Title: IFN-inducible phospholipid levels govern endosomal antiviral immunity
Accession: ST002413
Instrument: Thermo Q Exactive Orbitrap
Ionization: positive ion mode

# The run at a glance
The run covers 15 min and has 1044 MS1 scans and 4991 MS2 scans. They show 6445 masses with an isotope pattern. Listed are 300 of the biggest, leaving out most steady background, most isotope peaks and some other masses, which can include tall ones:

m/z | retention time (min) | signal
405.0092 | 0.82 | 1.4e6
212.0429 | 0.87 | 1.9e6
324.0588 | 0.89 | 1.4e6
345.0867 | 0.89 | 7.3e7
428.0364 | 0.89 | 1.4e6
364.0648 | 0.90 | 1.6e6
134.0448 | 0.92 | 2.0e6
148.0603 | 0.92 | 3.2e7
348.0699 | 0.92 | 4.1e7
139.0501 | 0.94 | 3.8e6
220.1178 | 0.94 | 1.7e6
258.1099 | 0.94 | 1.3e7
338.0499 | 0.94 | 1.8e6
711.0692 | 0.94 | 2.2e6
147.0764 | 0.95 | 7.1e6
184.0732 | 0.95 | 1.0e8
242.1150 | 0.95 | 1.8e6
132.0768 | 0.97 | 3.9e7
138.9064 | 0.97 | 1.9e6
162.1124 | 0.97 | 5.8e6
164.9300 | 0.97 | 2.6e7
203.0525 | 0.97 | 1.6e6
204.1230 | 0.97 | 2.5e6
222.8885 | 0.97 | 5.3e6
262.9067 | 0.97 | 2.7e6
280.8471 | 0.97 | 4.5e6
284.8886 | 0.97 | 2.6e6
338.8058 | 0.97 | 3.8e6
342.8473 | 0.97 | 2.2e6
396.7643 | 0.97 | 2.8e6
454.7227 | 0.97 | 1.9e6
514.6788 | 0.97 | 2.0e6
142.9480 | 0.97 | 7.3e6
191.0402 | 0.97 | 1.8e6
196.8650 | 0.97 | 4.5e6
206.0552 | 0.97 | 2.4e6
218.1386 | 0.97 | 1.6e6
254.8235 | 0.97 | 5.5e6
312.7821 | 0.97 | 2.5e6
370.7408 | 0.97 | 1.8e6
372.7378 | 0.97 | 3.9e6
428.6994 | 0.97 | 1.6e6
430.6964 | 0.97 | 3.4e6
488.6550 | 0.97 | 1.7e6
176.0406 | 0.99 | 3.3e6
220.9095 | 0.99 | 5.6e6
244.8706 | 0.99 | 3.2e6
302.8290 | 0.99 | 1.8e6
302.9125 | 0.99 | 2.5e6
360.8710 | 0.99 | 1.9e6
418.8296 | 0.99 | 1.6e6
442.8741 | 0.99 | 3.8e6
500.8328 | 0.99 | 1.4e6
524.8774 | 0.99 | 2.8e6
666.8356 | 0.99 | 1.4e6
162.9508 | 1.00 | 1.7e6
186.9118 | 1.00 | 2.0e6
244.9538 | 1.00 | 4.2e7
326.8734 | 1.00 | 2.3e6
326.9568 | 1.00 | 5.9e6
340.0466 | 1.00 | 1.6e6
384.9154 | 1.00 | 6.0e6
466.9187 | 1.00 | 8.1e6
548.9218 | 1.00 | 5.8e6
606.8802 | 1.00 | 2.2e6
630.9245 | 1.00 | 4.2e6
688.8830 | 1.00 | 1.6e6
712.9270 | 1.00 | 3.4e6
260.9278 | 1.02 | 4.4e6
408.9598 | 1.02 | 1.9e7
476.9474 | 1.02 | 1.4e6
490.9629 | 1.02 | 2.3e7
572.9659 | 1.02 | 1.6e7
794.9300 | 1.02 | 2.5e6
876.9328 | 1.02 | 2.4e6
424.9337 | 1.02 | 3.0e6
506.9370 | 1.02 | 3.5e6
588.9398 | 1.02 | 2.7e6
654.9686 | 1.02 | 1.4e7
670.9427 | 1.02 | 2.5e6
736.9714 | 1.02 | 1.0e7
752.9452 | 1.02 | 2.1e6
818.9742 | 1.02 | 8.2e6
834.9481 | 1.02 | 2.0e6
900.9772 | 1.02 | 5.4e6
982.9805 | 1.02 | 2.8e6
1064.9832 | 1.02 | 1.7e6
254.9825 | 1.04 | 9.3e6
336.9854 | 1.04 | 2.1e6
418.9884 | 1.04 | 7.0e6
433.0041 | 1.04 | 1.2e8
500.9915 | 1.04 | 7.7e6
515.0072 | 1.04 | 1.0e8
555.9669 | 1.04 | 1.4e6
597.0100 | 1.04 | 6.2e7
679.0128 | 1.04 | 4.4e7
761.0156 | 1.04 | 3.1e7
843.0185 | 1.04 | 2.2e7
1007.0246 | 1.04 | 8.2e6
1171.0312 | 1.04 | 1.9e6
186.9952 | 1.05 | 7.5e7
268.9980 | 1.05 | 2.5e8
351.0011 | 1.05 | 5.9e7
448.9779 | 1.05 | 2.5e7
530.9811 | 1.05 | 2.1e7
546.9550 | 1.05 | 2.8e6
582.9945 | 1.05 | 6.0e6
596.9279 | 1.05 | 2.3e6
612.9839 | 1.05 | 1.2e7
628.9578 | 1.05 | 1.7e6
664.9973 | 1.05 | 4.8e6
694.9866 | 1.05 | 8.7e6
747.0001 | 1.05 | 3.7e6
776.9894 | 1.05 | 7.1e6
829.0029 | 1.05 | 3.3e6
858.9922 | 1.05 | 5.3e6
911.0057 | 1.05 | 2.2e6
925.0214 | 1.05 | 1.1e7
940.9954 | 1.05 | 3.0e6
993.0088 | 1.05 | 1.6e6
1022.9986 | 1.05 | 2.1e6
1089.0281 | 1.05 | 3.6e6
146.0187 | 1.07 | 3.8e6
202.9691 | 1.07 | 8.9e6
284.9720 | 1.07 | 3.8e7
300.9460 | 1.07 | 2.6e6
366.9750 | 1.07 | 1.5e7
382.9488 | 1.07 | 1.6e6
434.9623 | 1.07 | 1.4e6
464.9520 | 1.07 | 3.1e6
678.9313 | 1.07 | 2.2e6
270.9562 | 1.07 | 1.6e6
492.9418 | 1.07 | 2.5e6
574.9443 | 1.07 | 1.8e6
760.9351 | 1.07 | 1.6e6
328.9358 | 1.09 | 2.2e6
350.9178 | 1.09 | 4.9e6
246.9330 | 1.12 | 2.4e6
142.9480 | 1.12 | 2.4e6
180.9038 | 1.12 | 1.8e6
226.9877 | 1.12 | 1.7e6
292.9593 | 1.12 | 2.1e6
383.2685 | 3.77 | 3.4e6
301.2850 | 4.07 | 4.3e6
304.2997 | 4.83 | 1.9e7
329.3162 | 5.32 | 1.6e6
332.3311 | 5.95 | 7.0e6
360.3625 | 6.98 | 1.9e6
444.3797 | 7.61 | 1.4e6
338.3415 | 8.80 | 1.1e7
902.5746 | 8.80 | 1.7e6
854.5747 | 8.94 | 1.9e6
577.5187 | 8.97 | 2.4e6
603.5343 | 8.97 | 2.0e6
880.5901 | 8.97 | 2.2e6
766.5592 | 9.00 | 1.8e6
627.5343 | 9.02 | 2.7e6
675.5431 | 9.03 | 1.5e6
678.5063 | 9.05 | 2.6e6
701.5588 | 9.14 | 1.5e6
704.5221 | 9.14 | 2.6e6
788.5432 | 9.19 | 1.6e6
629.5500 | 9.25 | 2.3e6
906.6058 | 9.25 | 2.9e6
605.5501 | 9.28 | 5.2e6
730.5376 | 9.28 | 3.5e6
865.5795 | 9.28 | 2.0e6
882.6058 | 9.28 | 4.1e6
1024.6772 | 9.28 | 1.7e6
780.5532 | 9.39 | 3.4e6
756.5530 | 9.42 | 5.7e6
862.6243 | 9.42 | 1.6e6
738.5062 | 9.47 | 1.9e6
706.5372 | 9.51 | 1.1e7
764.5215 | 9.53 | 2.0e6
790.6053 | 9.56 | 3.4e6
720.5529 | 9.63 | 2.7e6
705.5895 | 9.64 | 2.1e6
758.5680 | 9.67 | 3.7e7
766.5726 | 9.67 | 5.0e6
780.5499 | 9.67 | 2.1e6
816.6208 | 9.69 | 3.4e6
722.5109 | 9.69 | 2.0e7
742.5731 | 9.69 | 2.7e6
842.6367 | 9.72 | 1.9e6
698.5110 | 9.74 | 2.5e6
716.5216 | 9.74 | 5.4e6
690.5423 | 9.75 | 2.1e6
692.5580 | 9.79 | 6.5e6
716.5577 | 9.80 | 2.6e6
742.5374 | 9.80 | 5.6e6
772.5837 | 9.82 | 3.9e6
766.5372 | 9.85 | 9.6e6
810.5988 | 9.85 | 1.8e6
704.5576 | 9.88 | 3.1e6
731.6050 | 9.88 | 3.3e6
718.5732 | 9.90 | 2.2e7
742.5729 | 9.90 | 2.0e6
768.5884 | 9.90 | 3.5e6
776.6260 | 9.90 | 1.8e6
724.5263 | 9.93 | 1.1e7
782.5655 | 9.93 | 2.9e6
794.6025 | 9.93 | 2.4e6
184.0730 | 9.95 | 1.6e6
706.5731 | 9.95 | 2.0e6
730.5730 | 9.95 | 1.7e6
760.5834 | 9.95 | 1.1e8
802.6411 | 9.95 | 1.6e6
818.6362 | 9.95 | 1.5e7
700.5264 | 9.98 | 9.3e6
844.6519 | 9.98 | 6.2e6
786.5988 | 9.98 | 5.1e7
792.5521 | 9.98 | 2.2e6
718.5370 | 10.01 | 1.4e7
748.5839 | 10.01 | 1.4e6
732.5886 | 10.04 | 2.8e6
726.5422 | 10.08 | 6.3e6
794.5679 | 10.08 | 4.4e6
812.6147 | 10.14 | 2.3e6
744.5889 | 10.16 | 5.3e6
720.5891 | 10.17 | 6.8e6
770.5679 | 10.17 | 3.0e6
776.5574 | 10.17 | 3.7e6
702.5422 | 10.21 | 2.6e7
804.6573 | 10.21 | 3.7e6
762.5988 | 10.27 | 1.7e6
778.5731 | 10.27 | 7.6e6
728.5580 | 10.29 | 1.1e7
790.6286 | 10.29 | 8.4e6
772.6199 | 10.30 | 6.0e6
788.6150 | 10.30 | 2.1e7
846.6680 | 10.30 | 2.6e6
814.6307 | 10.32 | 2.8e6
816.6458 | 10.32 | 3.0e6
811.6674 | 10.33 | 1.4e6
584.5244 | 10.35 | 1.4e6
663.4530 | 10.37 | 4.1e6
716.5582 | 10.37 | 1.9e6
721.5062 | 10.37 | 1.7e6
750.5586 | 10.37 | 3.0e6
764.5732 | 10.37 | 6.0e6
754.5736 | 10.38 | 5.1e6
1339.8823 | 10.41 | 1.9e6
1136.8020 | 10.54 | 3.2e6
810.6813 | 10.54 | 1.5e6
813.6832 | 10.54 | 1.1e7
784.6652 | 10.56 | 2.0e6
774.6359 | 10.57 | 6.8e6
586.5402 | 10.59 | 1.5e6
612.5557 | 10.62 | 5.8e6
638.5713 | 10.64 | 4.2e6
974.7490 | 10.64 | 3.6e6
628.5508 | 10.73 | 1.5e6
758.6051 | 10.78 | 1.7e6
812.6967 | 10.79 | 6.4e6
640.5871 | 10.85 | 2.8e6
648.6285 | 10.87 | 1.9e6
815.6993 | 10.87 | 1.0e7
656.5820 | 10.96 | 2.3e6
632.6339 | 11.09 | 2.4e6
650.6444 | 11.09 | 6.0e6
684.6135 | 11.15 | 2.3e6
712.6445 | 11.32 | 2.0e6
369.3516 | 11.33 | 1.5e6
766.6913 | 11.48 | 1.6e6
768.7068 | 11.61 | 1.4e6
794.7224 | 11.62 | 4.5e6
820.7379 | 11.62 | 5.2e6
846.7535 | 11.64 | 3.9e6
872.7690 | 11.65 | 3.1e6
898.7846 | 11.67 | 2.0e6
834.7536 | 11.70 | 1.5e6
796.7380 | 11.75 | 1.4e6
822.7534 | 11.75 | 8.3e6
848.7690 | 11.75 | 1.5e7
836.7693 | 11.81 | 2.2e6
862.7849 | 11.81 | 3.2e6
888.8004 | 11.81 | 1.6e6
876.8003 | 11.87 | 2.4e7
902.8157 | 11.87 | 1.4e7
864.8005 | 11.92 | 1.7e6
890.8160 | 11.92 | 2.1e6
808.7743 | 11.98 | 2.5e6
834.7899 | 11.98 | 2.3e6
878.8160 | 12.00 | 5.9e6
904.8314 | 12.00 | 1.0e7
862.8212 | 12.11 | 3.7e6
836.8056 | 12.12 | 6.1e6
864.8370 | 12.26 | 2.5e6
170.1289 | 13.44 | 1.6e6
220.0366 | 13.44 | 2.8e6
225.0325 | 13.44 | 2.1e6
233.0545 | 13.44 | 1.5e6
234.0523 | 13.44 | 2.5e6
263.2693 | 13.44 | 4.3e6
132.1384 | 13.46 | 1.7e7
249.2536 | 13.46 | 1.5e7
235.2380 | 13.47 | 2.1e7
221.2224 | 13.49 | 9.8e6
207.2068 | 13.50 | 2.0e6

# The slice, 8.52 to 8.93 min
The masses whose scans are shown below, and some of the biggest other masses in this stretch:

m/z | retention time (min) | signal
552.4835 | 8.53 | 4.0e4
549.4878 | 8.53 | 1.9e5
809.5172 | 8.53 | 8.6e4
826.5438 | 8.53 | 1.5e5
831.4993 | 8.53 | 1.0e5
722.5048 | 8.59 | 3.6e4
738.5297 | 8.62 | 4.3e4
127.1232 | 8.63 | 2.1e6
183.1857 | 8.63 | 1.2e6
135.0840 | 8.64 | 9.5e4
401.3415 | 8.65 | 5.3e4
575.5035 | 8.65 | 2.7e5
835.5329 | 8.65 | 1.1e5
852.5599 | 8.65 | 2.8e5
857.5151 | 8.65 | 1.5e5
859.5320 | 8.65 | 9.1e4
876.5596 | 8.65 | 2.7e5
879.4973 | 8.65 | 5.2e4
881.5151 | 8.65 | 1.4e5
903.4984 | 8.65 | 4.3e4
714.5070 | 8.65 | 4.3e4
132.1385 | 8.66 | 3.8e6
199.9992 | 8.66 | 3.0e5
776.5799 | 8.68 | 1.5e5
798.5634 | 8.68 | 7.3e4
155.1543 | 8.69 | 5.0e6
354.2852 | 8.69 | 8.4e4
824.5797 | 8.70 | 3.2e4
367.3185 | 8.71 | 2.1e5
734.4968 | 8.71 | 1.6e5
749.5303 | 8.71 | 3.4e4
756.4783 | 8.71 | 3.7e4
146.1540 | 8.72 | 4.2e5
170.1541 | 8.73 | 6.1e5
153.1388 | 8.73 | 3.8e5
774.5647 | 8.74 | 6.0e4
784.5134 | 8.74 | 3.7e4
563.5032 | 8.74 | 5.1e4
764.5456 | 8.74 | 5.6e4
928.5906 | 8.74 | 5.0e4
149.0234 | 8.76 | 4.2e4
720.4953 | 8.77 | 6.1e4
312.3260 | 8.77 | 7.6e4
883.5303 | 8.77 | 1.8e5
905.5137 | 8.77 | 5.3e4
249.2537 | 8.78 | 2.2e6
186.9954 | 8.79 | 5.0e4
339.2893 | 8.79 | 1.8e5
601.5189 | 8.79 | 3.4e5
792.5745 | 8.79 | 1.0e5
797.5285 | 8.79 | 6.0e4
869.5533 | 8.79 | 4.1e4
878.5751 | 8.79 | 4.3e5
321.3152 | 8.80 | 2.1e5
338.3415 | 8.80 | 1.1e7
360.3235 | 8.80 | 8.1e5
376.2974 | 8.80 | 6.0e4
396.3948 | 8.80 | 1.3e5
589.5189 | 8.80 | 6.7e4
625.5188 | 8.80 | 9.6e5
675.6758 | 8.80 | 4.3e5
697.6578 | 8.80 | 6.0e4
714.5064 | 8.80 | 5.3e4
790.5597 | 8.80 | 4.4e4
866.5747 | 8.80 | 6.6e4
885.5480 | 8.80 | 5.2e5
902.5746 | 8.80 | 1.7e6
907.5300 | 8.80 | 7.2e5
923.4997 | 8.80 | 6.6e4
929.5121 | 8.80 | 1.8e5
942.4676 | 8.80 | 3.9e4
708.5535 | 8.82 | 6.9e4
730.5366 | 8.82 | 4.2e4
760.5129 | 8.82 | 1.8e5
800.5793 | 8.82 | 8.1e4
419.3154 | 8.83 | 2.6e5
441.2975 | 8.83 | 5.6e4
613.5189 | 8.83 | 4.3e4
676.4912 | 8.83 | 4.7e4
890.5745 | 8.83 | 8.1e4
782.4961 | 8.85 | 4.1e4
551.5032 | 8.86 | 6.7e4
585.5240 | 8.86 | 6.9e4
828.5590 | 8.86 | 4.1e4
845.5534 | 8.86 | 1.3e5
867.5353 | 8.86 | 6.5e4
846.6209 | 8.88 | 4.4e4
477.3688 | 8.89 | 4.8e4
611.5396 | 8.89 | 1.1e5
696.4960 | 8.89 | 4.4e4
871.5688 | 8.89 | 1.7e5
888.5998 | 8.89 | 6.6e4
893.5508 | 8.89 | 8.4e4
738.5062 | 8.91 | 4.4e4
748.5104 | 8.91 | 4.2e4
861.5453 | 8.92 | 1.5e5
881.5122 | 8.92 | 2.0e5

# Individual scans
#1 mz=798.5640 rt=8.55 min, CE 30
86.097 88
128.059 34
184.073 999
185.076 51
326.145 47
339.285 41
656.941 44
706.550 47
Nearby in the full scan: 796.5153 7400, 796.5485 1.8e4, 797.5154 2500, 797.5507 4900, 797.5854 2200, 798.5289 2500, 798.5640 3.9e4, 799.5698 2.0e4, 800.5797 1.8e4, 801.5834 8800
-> C44H81NO9P+; most likely C44H80NO9P as [M+H]+. No structure assigned. Estimated probability 0.95. Likely class: Glycerophospholipids.
Peak assignments:
  86.097: C5H12N+
  184.073: C5H15NO4P+

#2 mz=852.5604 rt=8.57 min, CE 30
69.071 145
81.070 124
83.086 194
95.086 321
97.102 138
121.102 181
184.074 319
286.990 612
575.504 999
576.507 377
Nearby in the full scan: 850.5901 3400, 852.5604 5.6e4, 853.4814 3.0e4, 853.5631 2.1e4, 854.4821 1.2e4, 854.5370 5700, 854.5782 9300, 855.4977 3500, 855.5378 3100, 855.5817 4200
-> Tentative composition C43H83NO13P+. Estimated probability 0.79.
Peak assignments:
  69.071: C5H9+
  81.070: C6H9+
  83.086: C6H11+
  95.086: C7H11+
  97.102: C7H13+
  121.102: C9H13+
  184.074: C5H15NO4P+

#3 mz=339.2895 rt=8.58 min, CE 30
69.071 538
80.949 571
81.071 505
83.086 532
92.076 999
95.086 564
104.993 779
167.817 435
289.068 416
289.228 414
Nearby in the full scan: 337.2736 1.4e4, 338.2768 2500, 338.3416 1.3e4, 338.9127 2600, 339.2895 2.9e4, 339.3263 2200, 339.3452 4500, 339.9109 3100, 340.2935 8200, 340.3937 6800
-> The ion is C21H39O3+. This scan alone may not settle the call. Much of the strong signal is not assigned to this ion.

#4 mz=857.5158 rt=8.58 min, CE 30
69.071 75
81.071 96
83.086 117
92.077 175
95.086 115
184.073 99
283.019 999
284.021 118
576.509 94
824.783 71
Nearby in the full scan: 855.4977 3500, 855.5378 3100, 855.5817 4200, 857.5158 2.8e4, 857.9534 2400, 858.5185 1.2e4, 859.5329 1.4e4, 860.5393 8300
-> Appears at about the same time as scan 2, and the two masses fit one molecule, C43H79O13P, as [M+NH4]+ there and [M+Na]+ here. A weak lead: PI 34:2, C43H79O13P, [M+Na]+. This scan alone may not settle the call. Estimated probability 0.69.
Peak assignments:
  69.071: C5H9+
  81.071: C6H9+
  83.086: C6H11+
  95.086: C7H11+
  283.019: C6H13NaO9P+

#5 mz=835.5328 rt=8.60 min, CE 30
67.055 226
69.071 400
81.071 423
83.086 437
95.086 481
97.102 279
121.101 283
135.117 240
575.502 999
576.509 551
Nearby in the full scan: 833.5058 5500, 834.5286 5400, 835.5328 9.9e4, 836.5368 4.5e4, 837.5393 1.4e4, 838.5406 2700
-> Elutes with scan 4, and together they fit one molecule, C43H79O13P, as [M+Na]+ there and [M+H]+ here. The ion is then C43H80O13P+.
Peak assignments:
  67.055: C5H7+
  69.071: C5H9+
  81.071: C6H9+
  83.086: C6H11+
  95.086: C7H11+
  97.102: C7H13+
  121.101: C9H13+
  135.117: C10H15+

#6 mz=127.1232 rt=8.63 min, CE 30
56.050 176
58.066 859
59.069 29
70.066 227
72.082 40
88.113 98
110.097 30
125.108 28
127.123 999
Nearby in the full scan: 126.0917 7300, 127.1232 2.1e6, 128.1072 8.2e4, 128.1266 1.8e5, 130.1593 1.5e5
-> C7H15N2+; most likely C7H14N2 as [M+H]+. No structure assigned. Estimated probability 0.71.
Peak assignments:
  56.050: C3H6N+
  58.066: C3H8N+
  70.066: C4H8N+
  72.082: C4H10N+
  88.113: C5H14N+
  127.123: C7H15N2+ precursor

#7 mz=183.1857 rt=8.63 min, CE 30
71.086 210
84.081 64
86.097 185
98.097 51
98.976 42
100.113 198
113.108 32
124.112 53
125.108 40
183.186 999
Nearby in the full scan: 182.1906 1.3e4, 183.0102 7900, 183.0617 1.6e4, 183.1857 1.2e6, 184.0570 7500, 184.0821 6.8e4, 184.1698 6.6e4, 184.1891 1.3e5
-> The ion is C11H23N2+. Estimated probability 0.99.
Peak assignments:
  71.086: C5H11+
  84.081: C5H10N+
  86.097: C5H12N+
  98.097: C6H12N+
  100.113: C6H14N+
  113.108: C6H13N2+
  124.112: C8H14N+
  125.108: C7H13N2+
  183.186: C11H23N2+ precursor

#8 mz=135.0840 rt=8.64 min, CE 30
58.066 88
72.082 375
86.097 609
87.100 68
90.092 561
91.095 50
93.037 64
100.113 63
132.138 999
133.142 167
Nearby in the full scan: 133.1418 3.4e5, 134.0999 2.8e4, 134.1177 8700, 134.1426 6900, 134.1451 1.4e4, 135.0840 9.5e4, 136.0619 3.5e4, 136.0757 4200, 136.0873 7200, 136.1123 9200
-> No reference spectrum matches. No confident formula. By mass alone: 72.082 C4H10N+.

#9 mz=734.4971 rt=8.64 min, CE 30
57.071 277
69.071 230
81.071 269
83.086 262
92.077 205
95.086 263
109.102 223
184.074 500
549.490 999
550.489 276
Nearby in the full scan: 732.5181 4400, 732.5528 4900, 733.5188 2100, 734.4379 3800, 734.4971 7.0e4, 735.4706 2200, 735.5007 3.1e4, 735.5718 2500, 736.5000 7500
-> PS 32:1, C38H72NO10P, [M+H]+; phosphatidylserine by its class-specific fragments. Sum composition; the individual chains are not resolved.
Peak assignments:
  57.071: C4H9+
  69.071: C5H9+
  81.071: C6H9+
  83.086: C6H11+
  95.086: C7H11+
  109.102: C8H13+
  549.490: C35H65O4+

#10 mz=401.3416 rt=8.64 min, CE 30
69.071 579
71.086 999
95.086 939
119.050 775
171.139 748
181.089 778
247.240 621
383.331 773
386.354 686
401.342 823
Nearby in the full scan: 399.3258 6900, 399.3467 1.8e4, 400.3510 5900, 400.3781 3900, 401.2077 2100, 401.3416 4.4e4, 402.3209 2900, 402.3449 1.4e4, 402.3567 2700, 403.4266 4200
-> Tentatively 7-Oxocholesterol, CC(C)CCCC(C)C1CCC2C3C(=O)C=C4CC(O)CCC4(C)C3CCC12C (C27H44O2, [M+H]+). Estimated probability 0.52. Likely class: Steroids and steroid derivatives.
Structure candidates for C27H44O2 [M+H]+, most likely first:
  0.52 7-Oxocholesterol, CC(C)CCCC(C)C1CCC2C3C(=O)C=C4CC(O)CCC4(C)C3CCC12C
  0.06 CC(C)CCCC(C)C1CCC2C3C(C=O)=C4CC(O)CCC4(C)C3CCC12C
  0.05 cholesta-5,7-dien-3beta,4beta-diol, CC(C)CCCC(C)C1CCC2C3=CC=C4C(O)C(O)CCC4(C)C3CCC21C
  0.05 CC(C)CCCC(C)C1CCC2C3CC(=O)C4C(=O)CCCC4(C)C3CCC12C
  0.04 Colestolone, CC(C)CCCC(C)C1CC(=O)C2=C3CCC4CC(O)CCC4(C)C3CCC21C
  0.28 other
Peak assignments:
  69.071: C5H9+
  71.086: C5H11+
  95.086: C7H11+
  119.050: C8H7O+
  171.139: C10H19O2+
  383.331: C27H43O+
  401.342: C27H45O2+ precursor

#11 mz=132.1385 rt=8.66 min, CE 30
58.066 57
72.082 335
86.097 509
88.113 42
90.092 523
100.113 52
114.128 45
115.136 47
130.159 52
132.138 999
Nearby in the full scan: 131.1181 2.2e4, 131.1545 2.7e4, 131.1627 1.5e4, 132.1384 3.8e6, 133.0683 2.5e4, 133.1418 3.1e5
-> The ion is C7H18NO+. Estimated probability 1.00. Likely class: Organonitrogen compounds.
Peak assignments:
  58.066: C3H8N+
  72.082: C4H10N+
  86.097: C5H12N+
  88.113: C5H14N+
  90.092: C4H12NO+
  100.113: C6H14N+
  114.128: C7H16N+
  132.138: C7H18NO+ precursor

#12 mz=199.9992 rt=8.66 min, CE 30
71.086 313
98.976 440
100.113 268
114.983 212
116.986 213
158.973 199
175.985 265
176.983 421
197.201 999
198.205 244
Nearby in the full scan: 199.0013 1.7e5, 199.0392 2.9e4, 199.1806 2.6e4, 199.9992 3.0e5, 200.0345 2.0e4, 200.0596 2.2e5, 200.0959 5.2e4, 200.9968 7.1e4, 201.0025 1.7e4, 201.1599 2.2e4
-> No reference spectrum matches. No confident formula. The spectrum may be mixed.

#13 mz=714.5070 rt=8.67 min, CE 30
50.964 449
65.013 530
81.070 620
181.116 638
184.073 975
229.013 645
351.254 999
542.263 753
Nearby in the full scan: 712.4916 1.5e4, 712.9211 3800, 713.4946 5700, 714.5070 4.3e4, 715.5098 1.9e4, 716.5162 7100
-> Tentative composition C39H73NO8P+. Estimated probability 0.82. Likely class: Glycerophospholipids.
Peak assignments:
  81.070: C6H9+
  184.073: C5H15NO4P+
  229.013: C5H10O8P+
  351.254: C21H35O4+

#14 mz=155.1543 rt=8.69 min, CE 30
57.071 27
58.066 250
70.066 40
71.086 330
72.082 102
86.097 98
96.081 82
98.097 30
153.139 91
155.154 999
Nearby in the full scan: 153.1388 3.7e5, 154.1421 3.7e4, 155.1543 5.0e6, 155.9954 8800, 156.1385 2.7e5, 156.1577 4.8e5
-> The ion is C9H19N2+. Estimated probability 0.98.
Peak assignments:
  57.071: C4H9+
  58.066: C3H8N+
  70.066: C4H8N+
  71.086: C5H11+
  72.082: C4H10N+
  86.097: C5H12N+
  96.081: C6H10N+
  98.097: C6H12N+
  155.154: C9H19N2+ precursor

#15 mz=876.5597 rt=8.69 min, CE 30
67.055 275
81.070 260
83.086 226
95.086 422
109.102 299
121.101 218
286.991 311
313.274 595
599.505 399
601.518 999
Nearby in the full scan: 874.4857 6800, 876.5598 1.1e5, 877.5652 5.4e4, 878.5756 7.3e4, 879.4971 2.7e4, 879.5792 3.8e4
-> Level 3: PI 36:4 | C45H79O13P | [M+NH4]+. Sum composition; the individual chains are not resolved.
Peak assignments:
  67.055: C5H7+
  81.070: C6H9+
  83.086: C6H11+
  95.086: C7H11+
  109.102: C8H13+
  121.101: C9H13+
  313.274: C19H37O3+
  599.505: C39H67O4+

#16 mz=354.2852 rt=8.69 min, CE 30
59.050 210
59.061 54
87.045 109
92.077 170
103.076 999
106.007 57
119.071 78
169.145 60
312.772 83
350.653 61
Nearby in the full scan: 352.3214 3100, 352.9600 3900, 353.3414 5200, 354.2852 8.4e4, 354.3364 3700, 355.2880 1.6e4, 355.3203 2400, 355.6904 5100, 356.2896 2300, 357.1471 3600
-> C17H40NO6+; most likely C17H36O6 as [M+NH4]+. No structure assigned. Estimated probability 0.91. Likely class: Organooxygen compounds.
Structure candidates for C17H36O6 [M+NH4]+, most likely first:
  0.40 CCCCOCCOCCOCOCCOCCOCCCC
  0.60 other
Peak assignments:
  59.050: C3H7O+
  87.045: C4H7O2+
  103.076: C5H11O2+
  119.071: C5H11O3+

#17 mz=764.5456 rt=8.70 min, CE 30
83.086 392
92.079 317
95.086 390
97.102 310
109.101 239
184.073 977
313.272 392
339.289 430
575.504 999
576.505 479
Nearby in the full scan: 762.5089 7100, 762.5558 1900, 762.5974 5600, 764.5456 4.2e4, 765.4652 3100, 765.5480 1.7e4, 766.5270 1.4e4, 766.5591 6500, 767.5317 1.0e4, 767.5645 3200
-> Lipid: PG 34:2 (C40H75O10P, [M+NH4]+).
Peak assignments:
  83.086: C6H11+
  95.086: C7H11+
  97.102: C7H13+
  109.101: C8H13+
  575.504: C37H67O4+

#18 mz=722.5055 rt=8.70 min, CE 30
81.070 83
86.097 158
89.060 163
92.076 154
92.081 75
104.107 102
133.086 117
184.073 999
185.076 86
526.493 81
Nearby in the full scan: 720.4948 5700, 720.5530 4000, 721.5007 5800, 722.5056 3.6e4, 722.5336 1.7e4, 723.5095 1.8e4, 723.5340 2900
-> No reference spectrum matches. No confident formula. By mass alone: 104.107 C5H14NO+, 89.060 C4H9O2+, 86.097 C5H12N+, 81.070 C6H9+. Possible markers: 89.060 (polyethylene glycol unit).

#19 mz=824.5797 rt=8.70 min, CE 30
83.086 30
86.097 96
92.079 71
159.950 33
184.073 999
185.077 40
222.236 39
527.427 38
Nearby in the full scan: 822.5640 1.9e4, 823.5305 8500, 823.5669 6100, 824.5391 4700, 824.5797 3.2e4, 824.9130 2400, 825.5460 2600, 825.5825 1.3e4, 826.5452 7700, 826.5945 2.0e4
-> Likely the lipid PC 38:5;O (C46H82NO9P, [M+H]+). Estimated probability 0.71.
Peak assignments:
  86.097: C5H12N+
  184.073: C5H15NO4P+

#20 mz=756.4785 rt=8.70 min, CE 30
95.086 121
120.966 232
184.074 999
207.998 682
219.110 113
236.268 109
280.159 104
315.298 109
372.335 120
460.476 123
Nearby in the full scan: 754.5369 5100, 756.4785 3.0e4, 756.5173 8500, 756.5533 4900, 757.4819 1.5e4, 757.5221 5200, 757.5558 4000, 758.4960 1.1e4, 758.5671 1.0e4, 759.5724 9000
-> Comes out with scan 9, and together they fit one molecule, C38H72NO10P, as [M+H]+ there and [M+Na]+ here. That would make the ion C38H72NNaO10P+.
Peak assignments:
  95.086: C7H11+

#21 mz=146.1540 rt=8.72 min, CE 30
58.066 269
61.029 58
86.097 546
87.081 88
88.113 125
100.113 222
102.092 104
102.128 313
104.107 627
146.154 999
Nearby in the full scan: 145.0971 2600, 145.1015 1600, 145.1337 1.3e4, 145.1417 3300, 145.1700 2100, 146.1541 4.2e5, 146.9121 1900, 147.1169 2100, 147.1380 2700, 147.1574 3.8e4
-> The ion is C8H20NO+. Estimated probability 0.93. Likely class: Organonitrogen compounds.
Peak assignments:
  58.066: C3H8N+
  86.097: C5H12N+
  87.081: C5H11O+
  88.113: C5H14N+
  100.113: C6H14N+
  102.092: C5H12NO+
  102.128: C6H16N+
  104.107: C5H14NO+
  146.154: C8H20NO+ precursor

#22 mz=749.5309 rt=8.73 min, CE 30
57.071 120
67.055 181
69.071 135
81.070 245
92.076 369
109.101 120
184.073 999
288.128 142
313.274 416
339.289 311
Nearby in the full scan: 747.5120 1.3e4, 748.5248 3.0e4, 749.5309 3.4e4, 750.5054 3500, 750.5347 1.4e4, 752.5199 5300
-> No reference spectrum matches. No confident formula. By mass alone: 109.101 C8H13+, 81.070 C6H9+, 69.071 C5H9+.

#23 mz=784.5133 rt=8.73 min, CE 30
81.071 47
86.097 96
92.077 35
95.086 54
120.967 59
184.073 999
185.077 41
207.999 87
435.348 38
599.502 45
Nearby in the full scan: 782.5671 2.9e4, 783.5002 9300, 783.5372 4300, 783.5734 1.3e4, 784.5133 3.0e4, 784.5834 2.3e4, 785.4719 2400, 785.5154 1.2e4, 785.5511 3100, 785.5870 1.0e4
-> C42H75NO10P+; most likely C42H74NO10P as [M+H]+. No structure assigned. Estimated probability 0.90. Likely class: Glycerophospholipids.
Peak assignments:
  81.071: C6H9+
  86.097: C5H12N+
  95.086: C7H11+
  184.073: C5H15NO4P+

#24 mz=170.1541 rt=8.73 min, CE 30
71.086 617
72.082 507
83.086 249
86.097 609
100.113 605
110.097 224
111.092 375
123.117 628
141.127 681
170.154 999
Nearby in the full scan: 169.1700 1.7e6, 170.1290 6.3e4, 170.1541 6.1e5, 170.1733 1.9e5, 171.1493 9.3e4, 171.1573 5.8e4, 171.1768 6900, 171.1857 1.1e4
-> C10H20NO+; most likely C10H19NO as [M+H]+. No structure assigned. Estimated probability 0.84.
Peak assignments:
  71.086: C5H11+
  72.082: C4H10N+
  83.086: C6H11+
  86.097: C5H12N+
  100.113: C6H14N+
  110.097: C7H12N+
  123.117: C9H15+
  141.127: C9H17O+
  170.154: C10H20NO+ precursor

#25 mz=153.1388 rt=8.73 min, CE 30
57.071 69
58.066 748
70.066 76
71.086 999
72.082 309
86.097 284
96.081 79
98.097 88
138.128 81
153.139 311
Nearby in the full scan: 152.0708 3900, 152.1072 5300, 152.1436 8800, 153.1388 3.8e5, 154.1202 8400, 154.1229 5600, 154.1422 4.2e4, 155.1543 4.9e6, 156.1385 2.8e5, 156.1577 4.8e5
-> The ion is C9H17N2+. Estimated probability 0.99.
Peak assignments:
  57.071: C4H9+
  58.066: C3H8N+
  70.066: C4H8N+
  71.086: C5H11+
  72.082: C4H10N+
  86.097: C5H12N+
  96.081: C6H10N+
  98.097: C6H12N+
  153.139: C9H17N2+ precursor

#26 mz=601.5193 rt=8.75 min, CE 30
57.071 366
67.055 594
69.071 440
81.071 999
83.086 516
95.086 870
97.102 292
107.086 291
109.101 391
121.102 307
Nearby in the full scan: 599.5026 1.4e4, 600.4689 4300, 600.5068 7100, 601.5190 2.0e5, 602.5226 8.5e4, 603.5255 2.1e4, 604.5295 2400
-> C39H69O4+; most likely C39H70O5 as [M+H-H2O]+. No structure assigned. Estimated probability 0.90. Likely class: Glycerolipids.
Peak assignments:
  57.071: C4H9+
  67.055: C5H7+
  69.071: C5H9+
  81.071: C6H9+
  83.086: C6H11+
  95.086: C7H11+
  97.102: C7H13+
  107.086: C8H11+
  109.101: C8H13+
  121.102: C9H13+

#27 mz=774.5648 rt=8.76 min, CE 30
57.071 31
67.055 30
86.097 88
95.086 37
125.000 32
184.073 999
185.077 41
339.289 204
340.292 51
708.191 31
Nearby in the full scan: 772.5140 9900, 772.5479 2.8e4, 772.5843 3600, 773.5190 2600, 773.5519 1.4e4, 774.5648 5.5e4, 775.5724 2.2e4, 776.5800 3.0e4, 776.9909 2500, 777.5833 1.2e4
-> C42H81NO9P+; most likely C42H80NO9P as [M+H]+. No structure assigned. Estimated probability 0.82. Likely class: Glycerophospholipids. This scan alone may not settle the call.
Peak assignments:
  86.097: C5H12N+
  184.073: C5H15NO4P+

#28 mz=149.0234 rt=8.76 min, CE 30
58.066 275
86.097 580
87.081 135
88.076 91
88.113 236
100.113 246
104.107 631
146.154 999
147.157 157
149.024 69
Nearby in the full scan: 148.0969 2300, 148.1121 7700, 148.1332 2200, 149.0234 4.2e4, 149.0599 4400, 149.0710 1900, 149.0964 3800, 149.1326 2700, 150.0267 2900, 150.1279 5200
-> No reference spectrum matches. No confident formula.

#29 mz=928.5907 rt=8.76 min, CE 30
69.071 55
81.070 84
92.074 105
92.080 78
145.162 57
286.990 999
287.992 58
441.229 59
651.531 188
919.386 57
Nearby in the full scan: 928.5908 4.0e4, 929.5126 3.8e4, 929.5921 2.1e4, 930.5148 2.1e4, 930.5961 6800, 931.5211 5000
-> Likely the lipid PI 40:6 (C49H83O13P, [M+NH4]+). Another ion of the same compound would help confirm this. Estimated probability 0.76.
Peak assignments:
  69.071: C5H9+
  81.070: C6H9+
  441.229: C26H33O6+

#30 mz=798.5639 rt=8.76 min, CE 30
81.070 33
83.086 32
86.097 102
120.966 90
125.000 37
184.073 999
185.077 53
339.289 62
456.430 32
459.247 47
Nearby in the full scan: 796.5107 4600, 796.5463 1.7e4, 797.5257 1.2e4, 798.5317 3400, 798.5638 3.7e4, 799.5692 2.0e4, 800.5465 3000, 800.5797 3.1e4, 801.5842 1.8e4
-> Lipid PC 36:4;O (C44H80NO9P, [M+H]+); chains and positions are not fixed. Estimated probability 0.94.
Peak assignments:
  86.097: C5H12N+
  184.073: C5H15NO4P+

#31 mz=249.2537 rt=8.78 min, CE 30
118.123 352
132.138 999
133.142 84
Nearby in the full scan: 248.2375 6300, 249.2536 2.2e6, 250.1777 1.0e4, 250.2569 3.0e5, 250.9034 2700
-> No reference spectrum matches. No confident formula. By mass alone: 132.138 C7H18NO+, 118.123 C6H16NO+.

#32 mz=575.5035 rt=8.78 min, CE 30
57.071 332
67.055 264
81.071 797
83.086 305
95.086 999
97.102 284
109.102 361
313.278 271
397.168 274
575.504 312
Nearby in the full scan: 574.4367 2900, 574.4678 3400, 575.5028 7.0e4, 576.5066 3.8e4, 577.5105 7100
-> C37H67O4+; most likely C37H68O5 as [M+H-H2O]+. No structure assigned. Estimated probability 0.77.
Peak assignments:
  57.071: C4H9+
  67.055: C5H7+
  81.071: C6H9+
  83.086: C6H11+
  95.086: C7H11+
  97.102: C7H13+
  109.102: C8H13+
  575.504: C37H67O4+ precursor

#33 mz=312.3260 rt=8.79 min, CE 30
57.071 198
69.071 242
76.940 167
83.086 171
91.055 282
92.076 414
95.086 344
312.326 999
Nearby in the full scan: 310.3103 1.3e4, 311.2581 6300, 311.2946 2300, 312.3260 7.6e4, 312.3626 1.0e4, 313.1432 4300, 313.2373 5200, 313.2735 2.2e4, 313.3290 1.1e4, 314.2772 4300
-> Tentative composition C20H42NO+. Estimated probability 0.68.
Peak assignments:
  57.071: C4H9+
  69.071: C5H9+
  83.086: C6H11+
  95.086: C7H11+
  312.326: C20H42NO+ precursor

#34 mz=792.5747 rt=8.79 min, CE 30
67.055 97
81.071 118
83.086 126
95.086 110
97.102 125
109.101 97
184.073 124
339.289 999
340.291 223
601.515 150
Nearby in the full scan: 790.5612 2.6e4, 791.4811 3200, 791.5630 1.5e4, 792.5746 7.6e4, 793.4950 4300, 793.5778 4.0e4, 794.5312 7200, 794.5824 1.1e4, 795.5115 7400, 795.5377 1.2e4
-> Tentative composition C42H83NO10P+.

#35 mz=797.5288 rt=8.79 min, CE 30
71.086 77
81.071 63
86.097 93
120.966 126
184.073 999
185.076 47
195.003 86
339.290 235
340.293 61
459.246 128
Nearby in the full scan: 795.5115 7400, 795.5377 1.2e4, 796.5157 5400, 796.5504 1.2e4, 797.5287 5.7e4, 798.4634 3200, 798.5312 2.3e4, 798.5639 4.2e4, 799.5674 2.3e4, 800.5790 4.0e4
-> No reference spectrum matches. No confident formula. By mass alone: 86.097 C5H12N+, 81.071 C6H9+, 71.086 C5H11+.

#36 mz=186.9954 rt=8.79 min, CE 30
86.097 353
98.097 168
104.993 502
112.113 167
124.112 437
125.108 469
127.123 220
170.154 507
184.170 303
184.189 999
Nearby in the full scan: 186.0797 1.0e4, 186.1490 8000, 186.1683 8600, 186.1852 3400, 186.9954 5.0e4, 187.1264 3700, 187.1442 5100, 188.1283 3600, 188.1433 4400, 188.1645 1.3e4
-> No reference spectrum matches. No confident formula.

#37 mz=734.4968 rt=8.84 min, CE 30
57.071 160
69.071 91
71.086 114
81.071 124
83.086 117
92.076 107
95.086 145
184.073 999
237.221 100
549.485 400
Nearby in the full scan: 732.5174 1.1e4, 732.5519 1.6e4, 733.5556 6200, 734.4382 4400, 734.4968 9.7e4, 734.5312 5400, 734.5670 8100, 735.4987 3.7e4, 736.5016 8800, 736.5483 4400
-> C38H73NO10P+; most likely C38H72NO10P as [M+H]+. No structure assigned. Estimated probability 0.93.
Peak assignments:
  57.071: C4H9+
  69.071: C5H9+
  71.086: C5H11+
  81.071: C6H9+
  83.086: C6H11+
  95.086: C7H11+
  184.073: C5H15NO4P+

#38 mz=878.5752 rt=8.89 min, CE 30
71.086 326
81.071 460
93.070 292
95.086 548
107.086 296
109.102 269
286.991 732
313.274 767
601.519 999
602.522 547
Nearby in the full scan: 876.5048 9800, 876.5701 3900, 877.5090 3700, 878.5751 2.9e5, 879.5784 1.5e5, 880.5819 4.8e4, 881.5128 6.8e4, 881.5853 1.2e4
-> Fragments are those of a phosphatidylinositol. Mass fits PI 36:3, C45H81O13P, as [M+NH4]+.
Peak assignments:
  71.086: C5H11+
  81.071: C6H9+
  93.070: C7H9+
  95.086: C7H11+
  107.086: C8H11+
  109.102: C8H13+

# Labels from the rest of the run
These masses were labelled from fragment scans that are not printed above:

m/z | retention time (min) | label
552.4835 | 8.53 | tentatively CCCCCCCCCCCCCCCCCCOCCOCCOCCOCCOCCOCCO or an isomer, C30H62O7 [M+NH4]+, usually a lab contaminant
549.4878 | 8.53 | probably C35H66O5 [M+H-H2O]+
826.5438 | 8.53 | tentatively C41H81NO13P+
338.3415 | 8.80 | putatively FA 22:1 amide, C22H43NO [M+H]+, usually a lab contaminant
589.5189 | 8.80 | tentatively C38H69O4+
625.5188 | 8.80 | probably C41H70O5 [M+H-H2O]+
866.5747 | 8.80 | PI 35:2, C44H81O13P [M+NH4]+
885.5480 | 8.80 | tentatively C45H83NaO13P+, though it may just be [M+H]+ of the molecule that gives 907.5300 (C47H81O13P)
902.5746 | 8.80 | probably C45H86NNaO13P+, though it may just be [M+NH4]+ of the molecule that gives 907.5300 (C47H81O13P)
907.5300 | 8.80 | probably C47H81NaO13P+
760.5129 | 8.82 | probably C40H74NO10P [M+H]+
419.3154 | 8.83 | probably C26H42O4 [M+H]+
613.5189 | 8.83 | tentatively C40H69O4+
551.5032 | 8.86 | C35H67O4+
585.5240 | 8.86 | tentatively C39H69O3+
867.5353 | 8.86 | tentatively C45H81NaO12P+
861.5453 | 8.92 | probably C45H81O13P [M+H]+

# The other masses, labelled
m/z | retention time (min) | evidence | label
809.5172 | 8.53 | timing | probably [M+H]+ of the molecule that gives 826.5438 (tentatively C41H77O13P)
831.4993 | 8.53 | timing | probably [M+Na]+ of the molecule that gives 826.5438 (tentatively C41H77O13P)
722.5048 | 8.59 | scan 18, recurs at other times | unknown (perhaps background, or a peak's tail)
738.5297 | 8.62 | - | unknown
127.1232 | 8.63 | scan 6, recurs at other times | probably C7H14N2 [M+H]+ (perhaps background, or a peak's tail)
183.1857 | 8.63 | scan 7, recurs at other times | C11H23N2+ (perhaps background, or a peak's tail)
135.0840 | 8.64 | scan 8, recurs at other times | unknown (perhaps background, or a peak's tail)
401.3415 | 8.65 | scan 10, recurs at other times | tentatively 7-Oxocholesterol, C27H44O2 [M+H]+ (perhaps background, or a peak's tail)
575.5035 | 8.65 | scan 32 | probably C37H68O5 [M+H-H2O]+
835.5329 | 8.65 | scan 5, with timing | probably [M+H]+ of the molecule that gives 857.5151 (tentatively PI 34:2)
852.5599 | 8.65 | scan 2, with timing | probably [M+NH4]+ of the molecule that gives 857.5151 (tentatively PI 34:2)
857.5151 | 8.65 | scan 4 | tentatively PI 34:2, C43H79O13P [M+Na]+
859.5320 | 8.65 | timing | probably [M+H]+ of the molecule that gives 876.5596 (PI 36:4)
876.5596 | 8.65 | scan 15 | PI 36:4, C45H79O13P [M+NH4]+
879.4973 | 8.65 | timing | probably [M+2Na-H]+ of the molecule that gives 857.5151 (tentatively PI 34:2)
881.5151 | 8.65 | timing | probably [M+Na]+ of the molecule that gives 876.5596 (PI 36:4)
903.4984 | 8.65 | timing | probably [M+2Na-H]+ of the molecule that gives 876.5596 (PI 36:4)
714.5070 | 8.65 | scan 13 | tentatively C39H73NO8P+
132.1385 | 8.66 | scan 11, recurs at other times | C7H18NO+ (perhaps background, or a peak's tail)
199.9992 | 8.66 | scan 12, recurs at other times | unknown (perhaps background, or a peak's tail)
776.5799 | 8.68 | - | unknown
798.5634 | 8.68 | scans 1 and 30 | PC 36:4;O, C44H80NO9P [M+H]+
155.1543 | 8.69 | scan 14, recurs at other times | C9H19N2+ (perhaps background, or a peak's tail)
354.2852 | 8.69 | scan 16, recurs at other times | probably C17H36O6 [M+NH4]+ (perhaps background, or a peak's tail)
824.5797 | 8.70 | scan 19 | likely PC 38:5;O, C46H82NO9P [M+H]+
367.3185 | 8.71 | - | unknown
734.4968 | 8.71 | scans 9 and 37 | PS 32:1, C38H72NO10P [M+H]+
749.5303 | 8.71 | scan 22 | unknown
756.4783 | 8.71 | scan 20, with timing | probably [M+Na]+ of the molecule that gives 734.4968 (PS 32:1)
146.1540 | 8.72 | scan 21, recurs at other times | C8H20NO+ (perhaps background, or a peak's tail)
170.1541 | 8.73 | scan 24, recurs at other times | probably C10H19NO [M+H]+ (perhaps background, or a peak's tail)
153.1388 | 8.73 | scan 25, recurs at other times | C9H17N2+ (perhaps background, or a peak's tail)
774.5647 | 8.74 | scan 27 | probably C42H80NO9P [M+H]+
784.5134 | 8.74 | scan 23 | probably C42H74NO10P [M+H]+
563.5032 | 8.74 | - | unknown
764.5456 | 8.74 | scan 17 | PG 34:2 or its isomer BMP, C40H75O10P [M+NH4]+
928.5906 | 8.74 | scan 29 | likely PI 40:6, C49H83O13P [M+NH4]+
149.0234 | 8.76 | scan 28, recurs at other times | unknown (perhaps background, or a peak's tail)
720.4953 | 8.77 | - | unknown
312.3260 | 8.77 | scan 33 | tentatively C20H42NO+
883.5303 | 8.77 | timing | probably [M+Na]+ of the molecule that gives 878.5751 (PI 36:3)
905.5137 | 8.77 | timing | probably [M+2Na-H]+ of the molecule that gives 878.5751 (PI 36:3)
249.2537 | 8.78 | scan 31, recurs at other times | unknown (perhaps background, or a peak's tail)
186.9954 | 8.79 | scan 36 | unknown
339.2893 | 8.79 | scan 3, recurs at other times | probably C21H39O3+ (the spectrum may be mixed) (perhaps background, or a peak's tail)
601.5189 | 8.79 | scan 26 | probably C39H70O5 [M+H-H2O]+
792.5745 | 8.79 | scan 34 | tentatively C42H83NO10P+
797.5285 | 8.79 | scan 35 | unknown
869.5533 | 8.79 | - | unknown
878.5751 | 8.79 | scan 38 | PI 36:3, C45H81O13P [M+NH4]+
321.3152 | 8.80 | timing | probably [M+H-NH3]+ of the molecule that gives 338.3415 (putatively FA 22:1 amide), usually a lab contaminant
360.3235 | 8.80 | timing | probably [M+Na]+ of the molecule that gives 338.3415 (putatively FA 22:1 amide), usually a lab contaminant
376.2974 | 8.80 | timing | probably [M+K]+ of the molecule that gives 338.3415 (putatively FA 22:1 amide), usually a lab contaminant
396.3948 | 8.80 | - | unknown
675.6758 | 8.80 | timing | probably [2M+H]+ of the molecule that gives 338.3415 (putatively FA 22:1 amide), usually a lab contaminant
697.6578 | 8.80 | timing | probably [2M+Na]+ of the molecule that gives 338.3415 (putatively FA 22:1 amide), usually a lab contaminant
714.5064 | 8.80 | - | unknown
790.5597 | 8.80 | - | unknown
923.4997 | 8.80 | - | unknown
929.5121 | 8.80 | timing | probably [M+2Na-H]+ of the molecule that gives 907.5300 (C47H81O13P)
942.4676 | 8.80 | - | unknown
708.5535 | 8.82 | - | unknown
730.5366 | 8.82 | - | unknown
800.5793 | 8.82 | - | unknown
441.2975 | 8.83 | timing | probably [M+Na]+ of the molecule that gives 419.3154 (C26H42O4)
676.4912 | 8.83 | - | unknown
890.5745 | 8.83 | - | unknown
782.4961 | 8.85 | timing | probably [M+Na]+ of the molecule that gives 760.5129 (C40H74NO10P)
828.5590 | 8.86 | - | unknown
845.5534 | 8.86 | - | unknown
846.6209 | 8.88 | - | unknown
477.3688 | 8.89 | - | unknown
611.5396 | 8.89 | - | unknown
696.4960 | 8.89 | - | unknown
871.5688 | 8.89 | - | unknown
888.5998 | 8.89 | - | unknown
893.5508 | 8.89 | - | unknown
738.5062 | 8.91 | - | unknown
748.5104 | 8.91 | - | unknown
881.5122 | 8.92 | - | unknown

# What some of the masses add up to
- At 8.53 min, 3 masses probably come from one molecule, C41H77O13P: 826.5438 [M+NH4]+, 809.5172 [M+H]+ and 831.4993 [M+Na]+.
- At 8.65 min, 4 masses probably come from one molecule, PI 36:4 (C45H79O13P): 876.5596 [M+NH4]+, 859.5320 [M+H]+, 881.5151 [M+Na]+ and 903.4984 [M+2Na-H]+.
- At 8.65 min, 4 masses probably come from one molecule, tentatively PI 34:2 (C43H79O13P): 857.5151 [M+Na]+, 835.5329 [M+H]+, 852.5599 [M+NH4]+ and 879.4973 [M+2Na-H]+.
- At 8.71 min, 2 masses probably come from one molecule, PS 32:1 (C38H72NO10P): 734.4968 [M+H]+ and 756.4783 [M+Na]+.
- At 8.79 min, 3 masses probably come from one molecule, PI 36:3 (C45H81O13P): 878.5751 [M+NH4]+, 883.5303 [M+Na]+ and 905.5137 [M+2Na-H]+.
- At 8.80 min, 6 masses probably come from one molecule, putatively FA 22:1 amide (C22H43NO), usually a lab contaminant: 338.3415 [M+H]+, 360.3235 [M+Na]+, 376.2974 [M+K]+, 675.6758 [2M+H]+, 697.6578 [2M+Na]+ and 321.3152 [M+H-NH3]+.
- At 8.80 min, 2 masses probably come from one molecule, C47H81O13P: 907.5300 [M+Na]+ and 929.5121 [M+2Na-H]+.
- At 8.82 min, 2 masses probably come from one molecule, C40H74NO10P: 760.5129 [M+H]+ and 782.4961 [M+Na]+.
- At 8.83 min, 2 masses probably come from one molecule, C26H42O4: 419.3154 [M+H]+ and 441.2975 [M+Na]+.